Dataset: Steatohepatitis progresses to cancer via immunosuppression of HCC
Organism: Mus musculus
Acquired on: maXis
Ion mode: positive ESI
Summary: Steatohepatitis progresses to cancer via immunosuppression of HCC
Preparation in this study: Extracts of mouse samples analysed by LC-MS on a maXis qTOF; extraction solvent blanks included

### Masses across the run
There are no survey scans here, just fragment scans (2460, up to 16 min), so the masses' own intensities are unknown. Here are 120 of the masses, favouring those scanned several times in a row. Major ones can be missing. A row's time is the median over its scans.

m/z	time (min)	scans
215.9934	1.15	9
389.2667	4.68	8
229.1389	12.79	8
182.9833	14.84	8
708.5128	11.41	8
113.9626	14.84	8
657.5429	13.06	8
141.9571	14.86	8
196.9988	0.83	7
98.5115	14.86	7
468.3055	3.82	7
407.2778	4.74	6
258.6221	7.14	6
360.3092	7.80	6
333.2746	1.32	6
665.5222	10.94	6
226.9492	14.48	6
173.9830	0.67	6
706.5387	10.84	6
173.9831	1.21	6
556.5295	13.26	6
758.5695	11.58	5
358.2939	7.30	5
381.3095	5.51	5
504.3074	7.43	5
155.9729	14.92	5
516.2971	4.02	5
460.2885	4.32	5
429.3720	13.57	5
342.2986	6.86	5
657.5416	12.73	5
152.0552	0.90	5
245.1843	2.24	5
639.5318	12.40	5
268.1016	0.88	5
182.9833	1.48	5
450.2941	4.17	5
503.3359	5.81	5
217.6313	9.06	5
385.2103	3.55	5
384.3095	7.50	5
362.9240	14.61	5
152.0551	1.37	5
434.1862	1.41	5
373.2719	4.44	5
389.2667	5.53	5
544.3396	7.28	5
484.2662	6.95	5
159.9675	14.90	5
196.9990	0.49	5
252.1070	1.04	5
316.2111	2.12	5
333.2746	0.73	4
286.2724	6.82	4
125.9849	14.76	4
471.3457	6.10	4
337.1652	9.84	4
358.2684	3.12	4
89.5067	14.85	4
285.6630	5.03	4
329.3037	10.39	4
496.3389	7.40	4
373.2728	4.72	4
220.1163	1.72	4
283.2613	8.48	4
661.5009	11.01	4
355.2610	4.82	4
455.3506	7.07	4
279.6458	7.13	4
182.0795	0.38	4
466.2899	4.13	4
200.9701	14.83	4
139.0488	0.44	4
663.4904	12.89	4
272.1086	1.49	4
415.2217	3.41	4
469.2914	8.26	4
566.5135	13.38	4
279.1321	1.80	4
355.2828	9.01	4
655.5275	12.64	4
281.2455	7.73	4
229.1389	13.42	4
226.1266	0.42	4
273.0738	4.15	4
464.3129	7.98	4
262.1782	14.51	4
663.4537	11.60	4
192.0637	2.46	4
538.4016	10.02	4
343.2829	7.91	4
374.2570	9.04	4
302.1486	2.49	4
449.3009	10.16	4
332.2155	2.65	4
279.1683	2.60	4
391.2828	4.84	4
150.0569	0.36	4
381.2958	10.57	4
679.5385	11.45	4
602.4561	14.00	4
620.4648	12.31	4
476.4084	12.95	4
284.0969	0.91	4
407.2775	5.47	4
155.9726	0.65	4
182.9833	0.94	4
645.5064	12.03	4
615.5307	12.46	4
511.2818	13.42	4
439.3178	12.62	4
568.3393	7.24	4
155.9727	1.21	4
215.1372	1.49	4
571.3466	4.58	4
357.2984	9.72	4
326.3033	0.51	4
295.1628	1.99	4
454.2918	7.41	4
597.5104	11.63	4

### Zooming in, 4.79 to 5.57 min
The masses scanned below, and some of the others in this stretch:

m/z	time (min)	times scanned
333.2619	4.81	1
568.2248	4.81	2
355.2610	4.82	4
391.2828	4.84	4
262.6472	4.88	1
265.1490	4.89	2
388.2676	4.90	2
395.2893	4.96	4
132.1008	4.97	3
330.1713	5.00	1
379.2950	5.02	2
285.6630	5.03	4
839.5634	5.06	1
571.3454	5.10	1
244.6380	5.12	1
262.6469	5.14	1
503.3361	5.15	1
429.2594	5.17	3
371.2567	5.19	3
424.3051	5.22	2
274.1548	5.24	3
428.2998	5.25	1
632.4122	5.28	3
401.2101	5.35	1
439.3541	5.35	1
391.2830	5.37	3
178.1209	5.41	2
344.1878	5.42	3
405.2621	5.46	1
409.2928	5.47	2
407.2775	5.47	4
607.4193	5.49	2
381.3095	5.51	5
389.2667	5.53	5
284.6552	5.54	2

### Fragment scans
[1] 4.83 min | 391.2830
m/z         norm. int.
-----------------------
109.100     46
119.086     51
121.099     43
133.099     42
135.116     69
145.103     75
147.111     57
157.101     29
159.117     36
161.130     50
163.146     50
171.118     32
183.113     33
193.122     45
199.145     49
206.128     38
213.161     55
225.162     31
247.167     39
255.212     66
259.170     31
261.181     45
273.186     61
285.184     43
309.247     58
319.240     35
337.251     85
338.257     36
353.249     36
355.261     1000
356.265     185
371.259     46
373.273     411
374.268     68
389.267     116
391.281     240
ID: The ion is C24H39O4+. Estimated probability 1.00.
Fragment ions:
  109.100 C8H13+
  121.099 C9H13+
  133.099 C10H13+
  135.116 C10H15+
  161.130 C12H17+
  163.146 C12H19+
  193.122 C12H17O2+
  199.145 C15H19+
  213.161 C16H21+
  261.181 C17H25O2+
  337.251 C24H33O+ (loss of 3 H2O)
  355.261 C24H35O2+ (loss of 2 H2O)
  373.273 C24H37O3+ (loss of H2O)
  391.281 C24H39O4+ (precursor)

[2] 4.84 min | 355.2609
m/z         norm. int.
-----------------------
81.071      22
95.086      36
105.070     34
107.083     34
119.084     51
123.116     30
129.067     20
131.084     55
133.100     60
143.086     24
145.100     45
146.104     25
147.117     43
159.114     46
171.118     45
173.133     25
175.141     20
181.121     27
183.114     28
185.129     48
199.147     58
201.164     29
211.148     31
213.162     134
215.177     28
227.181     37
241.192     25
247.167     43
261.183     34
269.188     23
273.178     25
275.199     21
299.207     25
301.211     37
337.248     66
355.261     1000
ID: The ion is C24H35O2+. Possibly formed in the source. Estimated probability 1.00.
Fragment ions:
  95.086 C7H11+
  105.070 C8H9+
  119.084 C9H11+
  123.116 C9H15+
  131.084 C10H11+
  133.100 C10H13+
  145.100 C11H13+
  147.117 C11H15+
  181.121 C11H17O2+
  183.114 C14H15+
  185.129 C14H17+
  199.147 C15H19+
  211.148 C16H19+
  213.162 C16H21+
  215.177 C16H23+
  241.192 C18H25+
  247.167 C16H23O2+
  261.183 C17H25O2+ (loss of C7H10)
  269.188 C19H25O+ (loss of C5H10O)
  275.199 C18H27O2+ (loss of C6H8)
  301.211 C20H29O2+ (loss of C4H6)
  337.248 C24H33O+ (loss of H2O)
  355.261 C24H35O2+ (precursor)

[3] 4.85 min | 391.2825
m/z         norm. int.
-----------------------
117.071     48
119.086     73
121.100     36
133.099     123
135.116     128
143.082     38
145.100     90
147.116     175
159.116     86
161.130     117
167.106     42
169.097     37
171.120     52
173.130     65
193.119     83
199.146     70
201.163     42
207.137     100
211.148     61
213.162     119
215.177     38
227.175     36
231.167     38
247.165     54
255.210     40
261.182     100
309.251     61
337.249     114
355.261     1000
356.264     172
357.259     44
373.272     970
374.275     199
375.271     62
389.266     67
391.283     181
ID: The ion is C24H39O4+. Estimated probability 1.00. Likely class: Steroids and steroid derivatives.
Fragment ions:
  119.086 C9H11+
  133.099 C10H13+
  135.116 C10H15+
  145.100 C11H13+
  147.116 C11H15+
  159.116 C12H15+
  161.130 C12H17+
  167.106 C10H15O2+
  173.130 C13H17+
  199.146 C15H19+
  201.163 C15H21+
  207.137 C13H19O2+
  211.148 C16H19+
  213.162 C16H21+
  247.165 C16H23O2+
  261.182 C17H25O2+
  337.249 C24H33O+ (loss of 3 H2O)
  355.261 C24H35O2+ (loss of 2 H2O)
  373.272 C24H37O3+ (loss of H2O)
  391.283 C24H39O4+ (precursor)

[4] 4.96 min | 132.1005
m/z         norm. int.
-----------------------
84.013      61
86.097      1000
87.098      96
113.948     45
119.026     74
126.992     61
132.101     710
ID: Likely formula C6H13NO2 ([M+H]+, ion C6H14NO2+). Estimated probability 0.97. Likely class: Carboxylic acids and derivatives.
Fragment ions:
  86.097 C5H12N+ (loss of CH2O2)
  132.101 C6H14NO2+ (precursor)
Possible structures for C6H13NO2 [M+H]+ (probability):
  Leucine, CC(C)CC(N)C(=O)O: 0.35
  something else: 0.65

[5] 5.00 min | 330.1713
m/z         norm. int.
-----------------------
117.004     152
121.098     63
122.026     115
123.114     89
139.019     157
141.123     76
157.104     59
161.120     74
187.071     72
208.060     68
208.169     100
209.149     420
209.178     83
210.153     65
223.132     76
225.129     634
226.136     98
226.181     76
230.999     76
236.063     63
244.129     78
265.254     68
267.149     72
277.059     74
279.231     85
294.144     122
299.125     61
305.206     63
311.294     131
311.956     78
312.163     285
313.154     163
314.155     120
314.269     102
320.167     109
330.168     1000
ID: Ion formula probably C16H28NO4S+. This scan alone may not settle the call.

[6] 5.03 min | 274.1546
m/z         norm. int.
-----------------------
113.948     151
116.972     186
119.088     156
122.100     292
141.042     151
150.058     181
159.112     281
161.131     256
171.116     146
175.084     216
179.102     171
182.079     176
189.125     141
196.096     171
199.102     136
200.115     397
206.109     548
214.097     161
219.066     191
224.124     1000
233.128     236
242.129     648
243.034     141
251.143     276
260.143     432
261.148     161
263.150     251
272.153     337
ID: Losses from the precursor: CH4O to 242.129. Small ions: 171.116 C13H15+, 161.131 C12H17+.

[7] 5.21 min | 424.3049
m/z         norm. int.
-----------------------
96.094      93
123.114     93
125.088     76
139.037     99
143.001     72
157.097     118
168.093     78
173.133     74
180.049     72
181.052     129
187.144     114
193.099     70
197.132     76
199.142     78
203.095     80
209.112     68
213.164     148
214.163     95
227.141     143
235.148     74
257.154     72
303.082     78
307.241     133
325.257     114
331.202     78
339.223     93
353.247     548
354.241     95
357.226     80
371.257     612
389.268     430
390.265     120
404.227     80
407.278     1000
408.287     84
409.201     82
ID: Ion formula probably C24H42NO5+. Estimated probability 0.82.
Fragment ions:
  139.037 C7H7O3+
  173.133 C13H17+
  193.099 C15H13+
  197.132 C15H17+
  213.164 C16H21+
  227.141 C16H19O+
  307.241 C23H31+
  353.247 C24H33O2+
  354.241 C23H32NO2+
  371.257 C24H35O3+ (loss of 2 H2O + NH3)
  389.268 C24H37O4+ (loss of H2O + NH3)
  407.278 C24H39O5+ (loss of NH3)

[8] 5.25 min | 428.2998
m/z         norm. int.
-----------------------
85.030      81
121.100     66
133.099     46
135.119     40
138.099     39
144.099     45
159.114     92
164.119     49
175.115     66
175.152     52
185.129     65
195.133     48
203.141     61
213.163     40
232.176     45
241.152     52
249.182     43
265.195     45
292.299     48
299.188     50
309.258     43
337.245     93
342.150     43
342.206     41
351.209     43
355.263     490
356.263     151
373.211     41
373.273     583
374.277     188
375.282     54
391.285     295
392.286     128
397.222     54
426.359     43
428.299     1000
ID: The ion is C23H42NO6+. This scan alone may not settle the call. Some main peaks are unassigned, so the spectrum may be mixed.

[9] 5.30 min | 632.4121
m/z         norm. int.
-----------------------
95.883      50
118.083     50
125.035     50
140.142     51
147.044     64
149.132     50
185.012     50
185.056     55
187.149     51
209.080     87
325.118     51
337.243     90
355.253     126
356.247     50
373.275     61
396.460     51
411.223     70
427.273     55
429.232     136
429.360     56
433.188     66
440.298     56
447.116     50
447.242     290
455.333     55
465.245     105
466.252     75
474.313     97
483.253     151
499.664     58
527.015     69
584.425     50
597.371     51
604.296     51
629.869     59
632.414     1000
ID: Losses from the precursor: H2O + NH3 to 597.371. Small ions: 149.132 C11H17+, 140.142 C9H18N+.

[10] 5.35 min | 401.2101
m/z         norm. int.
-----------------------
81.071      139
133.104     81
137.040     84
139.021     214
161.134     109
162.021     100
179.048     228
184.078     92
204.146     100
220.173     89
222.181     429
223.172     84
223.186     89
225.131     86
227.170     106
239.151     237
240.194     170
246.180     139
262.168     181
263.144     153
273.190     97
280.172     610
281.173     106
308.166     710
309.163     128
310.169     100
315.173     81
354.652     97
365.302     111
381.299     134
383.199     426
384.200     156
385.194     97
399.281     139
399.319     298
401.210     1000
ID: Likely formula C19H32N2O5S ([M+H]+, ion C19H33N2O5S+). This scan alone may not settle the call. Estimated probability 0.74.
Fragment ions:
  133.104 C7H17S+
  137.040 C8H9S+
  139.021 C7H7OS+
  161.134 C9H21S+
  162.021 C5H8NO3S+
  184.078 C9H14NOS+
  220.173 C11H26NOS+
  225.131 C13H21OS+
  239.151 C16H19N2+
  240.194 C14H26NO2+
  263.144 C16H23OS+
  280.172 C16H26NOS+
  308.166 C17H26NO2S+ (loss of C2H7NO3)
  309.163 C16H25N2O2S+ (loss of C3H8O3)
  315.173 C15H27N2O3S+ (loss of C4H6O2)
  383.199 C19H31N2O4S+ (loss of H2O)
  401.210 C19H33N2O5S+ (precursor)

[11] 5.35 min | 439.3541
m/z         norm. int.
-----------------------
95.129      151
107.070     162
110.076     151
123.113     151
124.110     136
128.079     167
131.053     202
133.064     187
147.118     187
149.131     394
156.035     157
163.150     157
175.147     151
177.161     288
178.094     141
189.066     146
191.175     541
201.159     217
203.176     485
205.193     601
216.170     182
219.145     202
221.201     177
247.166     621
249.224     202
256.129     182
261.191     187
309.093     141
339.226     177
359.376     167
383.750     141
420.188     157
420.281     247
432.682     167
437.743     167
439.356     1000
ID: Ion formula probably C30H47O2+. Some main peaks are unassigned, so the spectrum may be mixed.

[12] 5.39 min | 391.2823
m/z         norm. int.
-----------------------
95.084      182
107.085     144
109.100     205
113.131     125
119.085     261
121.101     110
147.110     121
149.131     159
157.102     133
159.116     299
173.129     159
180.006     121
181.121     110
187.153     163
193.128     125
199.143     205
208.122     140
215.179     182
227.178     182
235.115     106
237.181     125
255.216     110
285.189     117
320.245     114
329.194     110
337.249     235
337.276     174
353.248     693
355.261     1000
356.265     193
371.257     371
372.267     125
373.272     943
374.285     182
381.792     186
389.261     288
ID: The ion is C24H39O4+. Estimated probability 0.98.
Fragment ions:
  95.084 C7H11+
  107.085 C8H11+
  109.100 C8H13+
  113.131 C8H17+
  119.085 C9H11+
  121.101 C9H13+
  149.131 C11H17+
  159.116 C12H15+
  181.121 C11H17O2+
  215.179 C16H23+
  227.178 C17H23+
  237.181 C15H25O2+
  337.249 C24H33O+ (loss of 3 H2O)
  355.261 C24H35O2+ (loss of 2 H2O)
  373.272 C24H37O3+ (loss of H2O)

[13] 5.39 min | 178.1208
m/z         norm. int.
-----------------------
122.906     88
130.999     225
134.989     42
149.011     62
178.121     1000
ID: Ion formula probably C11H16NO+. This scan alone may not settle the call.

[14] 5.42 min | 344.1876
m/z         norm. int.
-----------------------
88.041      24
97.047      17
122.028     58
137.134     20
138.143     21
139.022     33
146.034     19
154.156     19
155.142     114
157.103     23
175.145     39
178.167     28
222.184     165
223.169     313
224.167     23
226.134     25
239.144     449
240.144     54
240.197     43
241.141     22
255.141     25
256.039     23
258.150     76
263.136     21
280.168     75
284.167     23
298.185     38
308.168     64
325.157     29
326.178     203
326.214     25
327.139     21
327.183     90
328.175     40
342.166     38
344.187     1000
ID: Likely formula C17H29NO4S ([M+H]+, ion C17H30NO4S+). Estimated probability 0.78.
Fragment ions:
  155.142 C10H19O+
  157.103 C9H17S+
  222.184 C14H24NO+
  223.169 C14H23O2+
  239.144 C14H23OS+
  241.141 C13H21O4+
  255.141 C14H23O2S+ (loss of C3H7NO2)
  258.150 C13H24NO2S+ (loss of C4H6O2)
  284.167 C15H26NO2S+ (loss of C2H4O2)
  308.168 C17H26NO2S+ (loss of 2 H2O)
  326.178 C17H28NO3S+ (loss of H2O)
  344.187 C17H30NO4S+ (precursor)

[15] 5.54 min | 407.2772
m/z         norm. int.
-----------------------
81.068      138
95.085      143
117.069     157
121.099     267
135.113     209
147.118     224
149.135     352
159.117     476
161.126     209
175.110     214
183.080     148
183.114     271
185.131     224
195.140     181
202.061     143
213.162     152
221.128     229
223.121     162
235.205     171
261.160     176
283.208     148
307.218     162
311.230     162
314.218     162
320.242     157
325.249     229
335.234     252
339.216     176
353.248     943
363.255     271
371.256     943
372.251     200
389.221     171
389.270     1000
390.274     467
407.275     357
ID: The ion is C24H39O5+.

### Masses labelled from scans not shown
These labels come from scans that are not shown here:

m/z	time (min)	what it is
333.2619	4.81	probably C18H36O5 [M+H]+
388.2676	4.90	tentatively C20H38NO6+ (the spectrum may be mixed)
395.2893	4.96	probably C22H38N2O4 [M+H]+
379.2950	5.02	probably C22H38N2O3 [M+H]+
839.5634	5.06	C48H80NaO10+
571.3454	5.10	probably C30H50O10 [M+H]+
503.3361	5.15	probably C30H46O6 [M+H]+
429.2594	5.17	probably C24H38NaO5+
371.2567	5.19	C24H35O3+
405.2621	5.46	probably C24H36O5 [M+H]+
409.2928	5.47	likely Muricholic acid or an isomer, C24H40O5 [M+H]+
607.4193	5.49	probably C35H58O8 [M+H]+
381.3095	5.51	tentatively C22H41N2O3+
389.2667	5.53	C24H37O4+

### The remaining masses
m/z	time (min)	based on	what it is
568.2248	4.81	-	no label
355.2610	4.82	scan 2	C24H35O2+
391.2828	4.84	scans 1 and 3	C24H39O4+
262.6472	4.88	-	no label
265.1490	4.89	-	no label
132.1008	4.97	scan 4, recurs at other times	probably C6H13NO2 [M+H]+ (perhaps background, or a peak's tail)
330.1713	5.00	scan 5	tentatively C16H28NO4S+
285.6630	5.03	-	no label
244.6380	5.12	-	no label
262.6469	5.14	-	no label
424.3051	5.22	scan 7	tentatively C24H42NO5+
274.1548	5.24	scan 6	no label
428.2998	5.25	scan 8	probably C23H42NO6+ (the spectrum may be mixed)
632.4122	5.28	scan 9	no label
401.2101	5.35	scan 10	probably C19H32N2O5S [M+H]+
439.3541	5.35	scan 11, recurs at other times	tentatively C30H47O2+ (the spectrum may be mixed) (perhaps background, or a peak's tail)
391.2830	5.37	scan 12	C24H39O4+
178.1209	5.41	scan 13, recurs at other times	tentatively C11H16NO+ (perhaps background, or a peak's tail)
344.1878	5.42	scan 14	probably C17H29NO4S [M+H]+
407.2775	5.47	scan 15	probably C24H39O5+
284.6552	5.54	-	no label